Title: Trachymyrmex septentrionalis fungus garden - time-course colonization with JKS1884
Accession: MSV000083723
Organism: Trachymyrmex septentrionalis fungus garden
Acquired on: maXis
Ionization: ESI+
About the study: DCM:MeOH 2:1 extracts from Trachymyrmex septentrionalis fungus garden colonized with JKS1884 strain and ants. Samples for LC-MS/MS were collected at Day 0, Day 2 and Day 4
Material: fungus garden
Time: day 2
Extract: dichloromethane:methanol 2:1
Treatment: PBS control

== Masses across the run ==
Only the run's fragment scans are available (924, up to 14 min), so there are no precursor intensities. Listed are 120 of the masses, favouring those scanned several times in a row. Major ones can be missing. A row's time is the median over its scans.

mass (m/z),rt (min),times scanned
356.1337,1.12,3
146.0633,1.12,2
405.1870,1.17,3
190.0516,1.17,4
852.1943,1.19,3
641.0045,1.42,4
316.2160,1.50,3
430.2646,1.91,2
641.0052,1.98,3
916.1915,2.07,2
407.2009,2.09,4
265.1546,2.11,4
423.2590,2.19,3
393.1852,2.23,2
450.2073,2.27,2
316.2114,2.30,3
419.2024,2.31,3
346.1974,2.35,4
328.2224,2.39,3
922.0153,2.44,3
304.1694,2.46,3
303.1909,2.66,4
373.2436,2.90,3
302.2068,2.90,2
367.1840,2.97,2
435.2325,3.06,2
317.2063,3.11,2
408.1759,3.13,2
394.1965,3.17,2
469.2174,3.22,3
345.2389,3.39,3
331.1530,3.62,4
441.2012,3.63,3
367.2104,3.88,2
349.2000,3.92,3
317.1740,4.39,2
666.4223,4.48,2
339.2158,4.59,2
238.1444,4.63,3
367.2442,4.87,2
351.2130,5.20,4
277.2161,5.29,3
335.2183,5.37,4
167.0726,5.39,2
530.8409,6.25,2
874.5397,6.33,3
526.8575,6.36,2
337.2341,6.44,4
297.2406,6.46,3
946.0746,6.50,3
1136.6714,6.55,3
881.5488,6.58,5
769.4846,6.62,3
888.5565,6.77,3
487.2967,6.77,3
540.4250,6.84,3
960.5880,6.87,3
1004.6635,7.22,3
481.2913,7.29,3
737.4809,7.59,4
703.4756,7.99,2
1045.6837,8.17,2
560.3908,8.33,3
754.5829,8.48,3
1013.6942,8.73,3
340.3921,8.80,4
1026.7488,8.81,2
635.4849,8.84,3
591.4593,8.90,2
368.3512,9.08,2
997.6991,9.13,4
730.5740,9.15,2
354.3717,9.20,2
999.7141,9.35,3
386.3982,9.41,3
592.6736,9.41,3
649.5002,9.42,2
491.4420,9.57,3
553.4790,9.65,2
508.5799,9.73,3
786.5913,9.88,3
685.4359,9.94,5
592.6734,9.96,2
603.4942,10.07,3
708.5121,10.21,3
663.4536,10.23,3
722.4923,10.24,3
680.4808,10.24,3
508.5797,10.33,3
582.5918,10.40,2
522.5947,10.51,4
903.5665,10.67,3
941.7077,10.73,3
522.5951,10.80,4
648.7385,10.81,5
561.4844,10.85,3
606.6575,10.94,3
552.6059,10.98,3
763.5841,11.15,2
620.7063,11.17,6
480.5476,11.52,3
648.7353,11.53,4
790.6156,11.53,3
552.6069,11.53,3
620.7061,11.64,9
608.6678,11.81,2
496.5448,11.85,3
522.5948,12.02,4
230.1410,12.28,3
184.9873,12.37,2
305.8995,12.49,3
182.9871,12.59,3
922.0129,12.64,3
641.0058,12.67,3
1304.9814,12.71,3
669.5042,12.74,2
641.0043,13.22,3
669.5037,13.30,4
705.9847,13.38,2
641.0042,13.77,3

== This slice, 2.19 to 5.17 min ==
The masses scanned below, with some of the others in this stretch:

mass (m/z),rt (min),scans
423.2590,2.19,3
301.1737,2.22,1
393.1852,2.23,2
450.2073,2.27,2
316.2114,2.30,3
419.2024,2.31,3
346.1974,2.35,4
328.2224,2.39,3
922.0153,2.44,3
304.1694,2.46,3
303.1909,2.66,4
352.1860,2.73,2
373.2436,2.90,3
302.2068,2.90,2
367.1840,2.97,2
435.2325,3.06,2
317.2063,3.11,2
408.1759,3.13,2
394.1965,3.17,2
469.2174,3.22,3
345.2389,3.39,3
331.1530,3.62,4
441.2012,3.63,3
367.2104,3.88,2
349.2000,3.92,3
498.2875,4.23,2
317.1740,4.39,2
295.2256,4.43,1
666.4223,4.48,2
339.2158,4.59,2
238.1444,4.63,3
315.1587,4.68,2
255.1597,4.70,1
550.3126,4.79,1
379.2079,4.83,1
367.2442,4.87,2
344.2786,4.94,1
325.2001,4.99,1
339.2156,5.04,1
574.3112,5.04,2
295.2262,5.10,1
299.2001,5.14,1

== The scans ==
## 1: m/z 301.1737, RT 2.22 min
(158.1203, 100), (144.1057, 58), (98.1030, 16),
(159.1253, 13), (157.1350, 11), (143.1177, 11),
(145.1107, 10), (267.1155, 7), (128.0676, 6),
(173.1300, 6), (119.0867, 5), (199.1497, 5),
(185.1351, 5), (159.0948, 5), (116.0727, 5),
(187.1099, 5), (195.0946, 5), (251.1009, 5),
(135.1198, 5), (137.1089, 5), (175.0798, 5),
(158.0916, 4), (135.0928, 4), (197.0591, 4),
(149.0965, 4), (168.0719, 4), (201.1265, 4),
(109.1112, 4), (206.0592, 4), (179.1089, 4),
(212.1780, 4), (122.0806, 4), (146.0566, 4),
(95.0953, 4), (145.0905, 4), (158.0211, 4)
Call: By mass alone: 157.1350 C8H17N2O+, 119.0867 C9H11+. No formula scored well. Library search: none.

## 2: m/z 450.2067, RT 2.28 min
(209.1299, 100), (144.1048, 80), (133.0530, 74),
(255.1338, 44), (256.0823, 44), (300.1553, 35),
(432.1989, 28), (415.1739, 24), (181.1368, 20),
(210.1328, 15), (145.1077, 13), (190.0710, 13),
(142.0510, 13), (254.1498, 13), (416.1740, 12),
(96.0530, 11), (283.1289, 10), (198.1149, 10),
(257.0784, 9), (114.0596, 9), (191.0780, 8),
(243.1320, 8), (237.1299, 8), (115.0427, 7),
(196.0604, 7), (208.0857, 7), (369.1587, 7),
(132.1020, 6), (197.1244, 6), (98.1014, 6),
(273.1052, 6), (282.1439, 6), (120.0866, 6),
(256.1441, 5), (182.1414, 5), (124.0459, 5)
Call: Losses from the precursor: H2O to 432.1989, H2O + NH3 to 415.1739. By mass alone: 142.0510 C6H8NO3+. No formula scored well. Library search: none.

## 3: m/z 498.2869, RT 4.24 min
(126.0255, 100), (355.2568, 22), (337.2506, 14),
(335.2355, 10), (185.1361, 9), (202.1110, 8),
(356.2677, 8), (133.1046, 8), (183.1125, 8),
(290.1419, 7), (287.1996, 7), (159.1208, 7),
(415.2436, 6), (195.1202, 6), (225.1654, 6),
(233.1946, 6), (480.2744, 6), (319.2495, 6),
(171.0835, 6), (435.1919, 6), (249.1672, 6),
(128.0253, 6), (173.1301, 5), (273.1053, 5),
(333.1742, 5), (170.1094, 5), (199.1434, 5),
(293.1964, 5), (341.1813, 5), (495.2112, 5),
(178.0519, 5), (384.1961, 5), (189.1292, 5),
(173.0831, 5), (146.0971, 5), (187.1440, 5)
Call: Ion C26H44NO6S+, likely [M+H]+ of C26H43NO6S; structure open. Some main peaks are unassigned, so the spectrum may be mixed.

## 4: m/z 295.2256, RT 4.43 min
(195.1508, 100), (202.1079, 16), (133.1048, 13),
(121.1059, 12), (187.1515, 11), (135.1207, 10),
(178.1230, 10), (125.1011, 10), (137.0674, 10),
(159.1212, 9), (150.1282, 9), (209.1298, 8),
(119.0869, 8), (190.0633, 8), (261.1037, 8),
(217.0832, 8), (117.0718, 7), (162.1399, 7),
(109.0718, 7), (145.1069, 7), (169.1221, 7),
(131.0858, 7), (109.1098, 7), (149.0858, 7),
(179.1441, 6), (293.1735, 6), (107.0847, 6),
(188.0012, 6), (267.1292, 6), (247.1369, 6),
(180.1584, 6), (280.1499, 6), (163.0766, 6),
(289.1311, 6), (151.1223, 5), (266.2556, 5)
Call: No formula scored well. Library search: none.

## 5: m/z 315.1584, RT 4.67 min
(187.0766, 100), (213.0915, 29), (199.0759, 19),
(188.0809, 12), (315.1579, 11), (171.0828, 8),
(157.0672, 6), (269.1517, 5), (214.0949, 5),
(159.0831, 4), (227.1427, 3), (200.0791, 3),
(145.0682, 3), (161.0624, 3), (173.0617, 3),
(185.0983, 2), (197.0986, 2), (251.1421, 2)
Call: [M+H]+ of C19H22O4; best candidate, uncertain: CC(=O)c1ccc2c(c1)C(=O)CC1C(C)(C(=O)O)CCCC21C. Class: Prenol lipids.
Structure candidates for C19H22O4 [M+H]+, most likely first:
- CC(=O)c1ccc2c(c1)C(=O)CC1C(C)(C(=O)O)CCCC21C 0.60
- something else 0.40

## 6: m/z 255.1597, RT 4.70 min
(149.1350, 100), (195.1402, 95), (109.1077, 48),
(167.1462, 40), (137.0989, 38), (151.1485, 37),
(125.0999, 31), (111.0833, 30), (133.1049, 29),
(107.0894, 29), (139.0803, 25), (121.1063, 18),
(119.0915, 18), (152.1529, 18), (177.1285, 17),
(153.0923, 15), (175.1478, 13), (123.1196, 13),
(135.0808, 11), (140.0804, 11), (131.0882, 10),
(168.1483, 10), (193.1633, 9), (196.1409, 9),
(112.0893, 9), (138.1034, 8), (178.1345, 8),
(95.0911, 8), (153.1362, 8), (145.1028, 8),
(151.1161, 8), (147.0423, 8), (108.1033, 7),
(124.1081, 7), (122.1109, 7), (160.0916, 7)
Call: Losses from the precursor: C2H4O2 to 195.1402, C5H8O4 to 123.1196. Ion formula C14H23O4+; adduct and structure open. This scan alone may not settle the call. Some main peaks are unassigned, so the spectrum may be mixed.

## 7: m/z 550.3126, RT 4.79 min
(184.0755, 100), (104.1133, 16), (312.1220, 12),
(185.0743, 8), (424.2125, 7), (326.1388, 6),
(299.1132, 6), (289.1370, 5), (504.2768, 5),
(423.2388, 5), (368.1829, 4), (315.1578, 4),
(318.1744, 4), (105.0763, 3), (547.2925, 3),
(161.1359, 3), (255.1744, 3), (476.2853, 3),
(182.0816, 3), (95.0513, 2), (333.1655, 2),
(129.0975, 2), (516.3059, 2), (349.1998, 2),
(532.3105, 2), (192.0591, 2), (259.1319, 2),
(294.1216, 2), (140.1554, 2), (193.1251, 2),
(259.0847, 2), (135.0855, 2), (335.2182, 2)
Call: Tentatively the lipid PS 20:0 (C26H50NO10P, [M+H-H2O]+).

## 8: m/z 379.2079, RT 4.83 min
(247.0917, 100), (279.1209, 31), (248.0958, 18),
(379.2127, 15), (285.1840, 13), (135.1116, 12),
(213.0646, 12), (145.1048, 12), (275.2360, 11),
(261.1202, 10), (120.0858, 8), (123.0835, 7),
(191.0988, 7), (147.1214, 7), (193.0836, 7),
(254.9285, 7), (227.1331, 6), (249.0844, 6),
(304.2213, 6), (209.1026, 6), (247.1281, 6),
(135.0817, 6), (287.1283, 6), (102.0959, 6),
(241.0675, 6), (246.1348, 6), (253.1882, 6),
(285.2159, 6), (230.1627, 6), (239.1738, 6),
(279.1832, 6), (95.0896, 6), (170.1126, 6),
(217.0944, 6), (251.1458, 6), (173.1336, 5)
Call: By mass alone: 173.1336 C13H17+, 135.0817 C9H11O+. No formula scored well. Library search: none.

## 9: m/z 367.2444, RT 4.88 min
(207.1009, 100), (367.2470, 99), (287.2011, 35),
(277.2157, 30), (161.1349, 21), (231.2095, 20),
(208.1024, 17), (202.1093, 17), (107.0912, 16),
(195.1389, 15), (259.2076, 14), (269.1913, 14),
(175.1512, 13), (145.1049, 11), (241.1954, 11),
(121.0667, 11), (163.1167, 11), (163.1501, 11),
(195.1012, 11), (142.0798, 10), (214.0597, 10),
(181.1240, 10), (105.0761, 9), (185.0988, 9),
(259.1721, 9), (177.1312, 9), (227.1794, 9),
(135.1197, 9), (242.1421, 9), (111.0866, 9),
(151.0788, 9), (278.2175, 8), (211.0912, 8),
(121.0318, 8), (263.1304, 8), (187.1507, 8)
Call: Ion formula probably C19H36NaO5+.

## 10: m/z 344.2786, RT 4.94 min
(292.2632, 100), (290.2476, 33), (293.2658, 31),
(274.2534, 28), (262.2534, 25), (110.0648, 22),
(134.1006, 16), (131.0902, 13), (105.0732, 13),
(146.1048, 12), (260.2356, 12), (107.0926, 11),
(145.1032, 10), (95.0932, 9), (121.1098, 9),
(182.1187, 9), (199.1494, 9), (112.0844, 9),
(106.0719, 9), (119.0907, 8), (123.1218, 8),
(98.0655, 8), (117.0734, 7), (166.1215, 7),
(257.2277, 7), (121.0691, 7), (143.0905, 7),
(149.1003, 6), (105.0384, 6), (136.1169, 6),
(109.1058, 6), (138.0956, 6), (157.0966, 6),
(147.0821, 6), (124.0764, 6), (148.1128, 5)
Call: Losses from the precursor: 3 H2O to 290.2476. Ion formula C19H38NO4+; adduct and structure open.

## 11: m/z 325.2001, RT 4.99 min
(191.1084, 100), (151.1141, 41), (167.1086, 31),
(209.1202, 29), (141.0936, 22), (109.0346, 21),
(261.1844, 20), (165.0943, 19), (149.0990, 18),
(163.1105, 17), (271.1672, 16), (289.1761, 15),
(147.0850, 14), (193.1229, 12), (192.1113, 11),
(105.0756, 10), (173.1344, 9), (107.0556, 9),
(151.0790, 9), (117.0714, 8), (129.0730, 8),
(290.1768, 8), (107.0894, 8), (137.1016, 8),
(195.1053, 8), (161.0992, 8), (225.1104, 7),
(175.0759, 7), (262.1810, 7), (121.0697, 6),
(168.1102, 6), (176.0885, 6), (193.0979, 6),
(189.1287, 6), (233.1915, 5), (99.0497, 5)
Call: By mass alone: 173.1344 C13H17+, 117.0714 C9H9+. No formula scored well. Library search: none.

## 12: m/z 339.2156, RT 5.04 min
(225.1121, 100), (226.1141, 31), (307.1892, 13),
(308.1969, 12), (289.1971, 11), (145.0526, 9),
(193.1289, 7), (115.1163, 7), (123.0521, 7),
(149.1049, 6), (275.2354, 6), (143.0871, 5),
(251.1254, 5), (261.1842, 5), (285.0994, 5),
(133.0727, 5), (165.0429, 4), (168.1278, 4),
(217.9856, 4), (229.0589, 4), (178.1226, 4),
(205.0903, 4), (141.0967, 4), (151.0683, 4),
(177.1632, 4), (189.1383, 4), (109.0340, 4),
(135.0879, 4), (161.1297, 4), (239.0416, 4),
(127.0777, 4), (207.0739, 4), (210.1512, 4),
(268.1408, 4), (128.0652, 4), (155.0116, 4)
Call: Ion formula probably C19H31O5+. This scan alone may not settle the call.

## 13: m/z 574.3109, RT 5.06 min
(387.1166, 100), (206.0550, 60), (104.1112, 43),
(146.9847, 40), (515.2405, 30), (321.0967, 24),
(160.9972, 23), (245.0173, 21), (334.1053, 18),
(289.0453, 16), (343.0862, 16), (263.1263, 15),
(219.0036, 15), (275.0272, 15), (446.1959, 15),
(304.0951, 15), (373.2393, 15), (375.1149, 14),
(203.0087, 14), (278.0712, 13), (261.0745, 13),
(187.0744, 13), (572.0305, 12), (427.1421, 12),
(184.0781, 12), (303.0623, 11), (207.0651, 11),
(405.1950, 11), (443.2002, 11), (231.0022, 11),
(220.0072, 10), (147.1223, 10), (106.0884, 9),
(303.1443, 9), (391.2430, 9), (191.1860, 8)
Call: Losses from the precursor: C3H9N to 515.2405. Ion formula probably C26H50NNaO9P+.

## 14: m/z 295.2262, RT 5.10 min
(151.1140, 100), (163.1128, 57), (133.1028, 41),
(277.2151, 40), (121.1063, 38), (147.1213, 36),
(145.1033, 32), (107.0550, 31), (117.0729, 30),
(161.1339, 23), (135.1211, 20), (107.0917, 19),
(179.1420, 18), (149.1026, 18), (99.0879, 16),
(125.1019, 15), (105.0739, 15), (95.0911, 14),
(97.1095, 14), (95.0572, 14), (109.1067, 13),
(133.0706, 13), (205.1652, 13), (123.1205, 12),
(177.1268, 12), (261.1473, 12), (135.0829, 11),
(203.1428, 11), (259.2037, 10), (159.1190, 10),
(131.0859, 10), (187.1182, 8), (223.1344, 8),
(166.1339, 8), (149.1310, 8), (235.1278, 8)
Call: Ion formula C18H31O3+; adduct and structure open. This scan alone may not settle the call. Some main peaks are unassigned, so the spectrum may be mixed.

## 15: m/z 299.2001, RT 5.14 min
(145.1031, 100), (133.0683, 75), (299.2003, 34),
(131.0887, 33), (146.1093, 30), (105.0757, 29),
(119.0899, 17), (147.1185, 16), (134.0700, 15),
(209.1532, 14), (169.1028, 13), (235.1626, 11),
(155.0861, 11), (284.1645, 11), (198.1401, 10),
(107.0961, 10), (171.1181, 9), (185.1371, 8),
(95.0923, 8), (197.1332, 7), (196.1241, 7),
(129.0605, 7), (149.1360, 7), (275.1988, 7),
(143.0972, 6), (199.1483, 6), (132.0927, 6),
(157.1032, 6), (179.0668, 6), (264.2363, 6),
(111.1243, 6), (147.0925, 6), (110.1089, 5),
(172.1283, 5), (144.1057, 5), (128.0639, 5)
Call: Ion C20H27O2+, likely [M+H]+ of C20H26O2; structure open. Some main peaks are unassigned, so the spectrum may be mixed.

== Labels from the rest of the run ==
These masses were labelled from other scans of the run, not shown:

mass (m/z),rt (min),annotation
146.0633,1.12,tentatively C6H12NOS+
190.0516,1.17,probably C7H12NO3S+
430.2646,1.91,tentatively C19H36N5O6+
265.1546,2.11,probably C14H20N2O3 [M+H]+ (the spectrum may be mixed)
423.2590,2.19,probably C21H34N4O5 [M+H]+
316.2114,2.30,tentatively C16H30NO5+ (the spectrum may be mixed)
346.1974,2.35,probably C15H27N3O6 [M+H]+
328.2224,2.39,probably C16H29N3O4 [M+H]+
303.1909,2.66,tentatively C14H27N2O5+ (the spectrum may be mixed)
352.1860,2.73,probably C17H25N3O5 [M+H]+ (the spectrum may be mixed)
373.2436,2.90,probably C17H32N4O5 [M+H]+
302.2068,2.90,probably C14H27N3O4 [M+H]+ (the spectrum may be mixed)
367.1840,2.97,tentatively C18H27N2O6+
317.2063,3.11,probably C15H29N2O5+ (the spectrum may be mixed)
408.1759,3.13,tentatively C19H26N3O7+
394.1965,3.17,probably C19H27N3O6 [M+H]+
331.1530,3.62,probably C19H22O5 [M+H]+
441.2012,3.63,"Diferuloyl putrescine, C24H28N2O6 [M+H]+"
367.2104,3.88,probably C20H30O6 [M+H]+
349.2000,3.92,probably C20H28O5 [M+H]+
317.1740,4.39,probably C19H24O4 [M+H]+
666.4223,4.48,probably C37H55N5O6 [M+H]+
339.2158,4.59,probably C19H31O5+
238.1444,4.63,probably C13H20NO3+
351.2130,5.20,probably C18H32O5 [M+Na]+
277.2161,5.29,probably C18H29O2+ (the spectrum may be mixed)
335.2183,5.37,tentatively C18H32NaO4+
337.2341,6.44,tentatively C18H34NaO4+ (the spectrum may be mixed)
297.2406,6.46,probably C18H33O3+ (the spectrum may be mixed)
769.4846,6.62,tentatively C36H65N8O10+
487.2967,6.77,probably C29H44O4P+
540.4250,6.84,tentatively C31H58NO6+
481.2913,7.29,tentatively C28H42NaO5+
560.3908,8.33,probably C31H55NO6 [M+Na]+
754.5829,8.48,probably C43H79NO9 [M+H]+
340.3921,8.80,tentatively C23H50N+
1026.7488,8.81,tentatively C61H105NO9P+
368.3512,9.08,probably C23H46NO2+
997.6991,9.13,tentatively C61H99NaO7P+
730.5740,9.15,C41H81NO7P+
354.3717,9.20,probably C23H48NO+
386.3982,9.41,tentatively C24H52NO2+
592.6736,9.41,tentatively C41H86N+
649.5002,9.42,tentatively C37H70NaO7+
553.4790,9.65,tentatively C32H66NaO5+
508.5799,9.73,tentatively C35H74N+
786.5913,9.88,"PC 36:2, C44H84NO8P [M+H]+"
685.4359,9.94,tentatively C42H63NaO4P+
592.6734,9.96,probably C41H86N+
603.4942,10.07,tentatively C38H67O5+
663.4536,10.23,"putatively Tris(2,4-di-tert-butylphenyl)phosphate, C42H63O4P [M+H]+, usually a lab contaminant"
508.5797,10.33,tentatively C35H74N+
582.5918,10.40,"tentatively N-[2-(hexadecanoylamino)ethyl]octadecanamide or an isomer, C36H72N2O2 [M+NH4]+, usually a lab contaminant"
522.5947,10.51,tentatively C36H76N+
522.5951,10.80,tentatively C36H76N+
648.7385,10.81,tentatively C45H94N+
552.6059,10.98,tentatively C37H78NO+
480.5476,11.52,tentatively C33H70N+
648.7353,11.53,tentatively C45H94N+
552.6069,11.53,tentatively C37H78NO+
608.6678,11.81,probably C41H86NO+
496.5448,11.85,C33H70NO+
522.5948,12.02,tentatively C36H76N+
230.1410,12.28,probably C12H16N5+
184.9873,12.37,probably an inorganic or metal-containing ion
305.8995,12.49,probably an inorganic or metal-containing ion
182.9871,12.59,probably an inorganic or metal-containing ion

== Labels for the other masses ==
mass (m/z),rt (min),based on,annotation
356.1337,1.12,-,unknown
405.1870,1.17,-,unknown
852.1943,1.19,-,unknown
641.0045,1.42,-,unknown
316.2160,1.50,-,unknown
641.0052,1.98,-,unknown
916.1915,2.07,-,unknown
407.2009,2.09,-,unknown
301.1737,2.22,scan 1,unknown
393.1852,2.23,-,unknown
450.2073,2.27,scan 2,unknown
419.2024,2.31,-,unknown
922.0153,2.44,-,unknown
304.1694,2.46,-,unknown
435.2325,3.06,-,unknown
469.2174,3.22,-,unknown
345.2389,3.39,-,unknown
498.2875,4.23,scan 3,probably C26H43NO6S [M+H]+ (the spectrum may be mixed)
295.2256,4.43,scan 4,unknown
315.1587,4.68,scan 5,"tentatively CC(=O)c1ccc2c(c1)C(=O)CC1C(C)(C(=O)O)CCCC21C, C19H22O4 [M+H]+"
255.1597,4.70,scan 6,probably C14H23O4+ (the spectrum may be mixed)
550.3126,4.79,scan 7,"tentatively PS 20:0, C26H50NO10P [M+H-H2O]+"
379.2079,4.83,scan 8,unknown
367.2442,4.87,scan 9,tentatively C19H36NaO5+
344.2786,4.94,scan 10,probably C19H38NO4+
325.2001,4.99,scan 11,unknown
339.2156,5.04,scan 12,tentatively C19H31O5+
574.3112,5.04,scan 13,tentatively C26H50NNaO9P+
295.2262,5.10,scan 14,probably C18H31O3+ (the spectrum may be mixed)
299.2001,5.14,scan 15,probably C20H26O2 [M+H]+ (the spectrum may be mixed)
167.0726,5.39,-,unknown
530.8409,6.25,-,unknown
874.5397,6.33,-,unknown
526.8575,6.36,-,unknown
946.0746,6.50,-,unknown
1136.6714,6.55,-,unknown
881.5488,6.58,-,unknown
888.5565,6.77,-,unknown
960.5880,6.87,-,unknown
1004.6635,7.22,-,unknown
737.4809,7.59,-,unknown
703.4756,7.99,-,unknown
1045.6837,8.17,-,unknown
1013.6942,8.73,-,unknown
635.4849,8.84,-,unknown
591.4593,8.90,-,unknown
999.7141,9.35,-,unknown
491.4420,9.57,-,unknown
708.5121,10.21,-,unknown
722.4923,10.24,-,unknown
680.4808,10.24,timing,"probably [M+NH4]+ of the molecule that gives 663.4536 (putatively Tris(2,4-di-tert-butylphenyl)phosphate), usually a lab contaminant"
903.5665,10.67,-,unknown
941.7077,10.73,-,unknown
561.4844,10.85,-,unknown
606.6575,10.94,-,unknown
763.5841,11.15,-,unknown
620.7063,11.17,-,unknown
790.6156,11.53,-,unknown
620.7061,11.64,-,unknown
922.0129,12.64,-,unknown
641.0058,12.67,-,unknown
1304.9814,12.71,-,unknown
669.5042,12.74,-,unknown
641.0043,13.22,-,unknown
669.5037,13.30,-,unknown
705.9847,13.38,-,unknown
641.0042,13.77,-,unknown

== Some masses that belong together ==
- At 10.23 min, 2 masses probably come from one molecule, putatively Tris(2,4-di-tert-butylphenyl)phosphate (C42H63O4P), usually a lab contaminant: 663.4536 [M+H]+ and 680.4808 [M+NH4]+.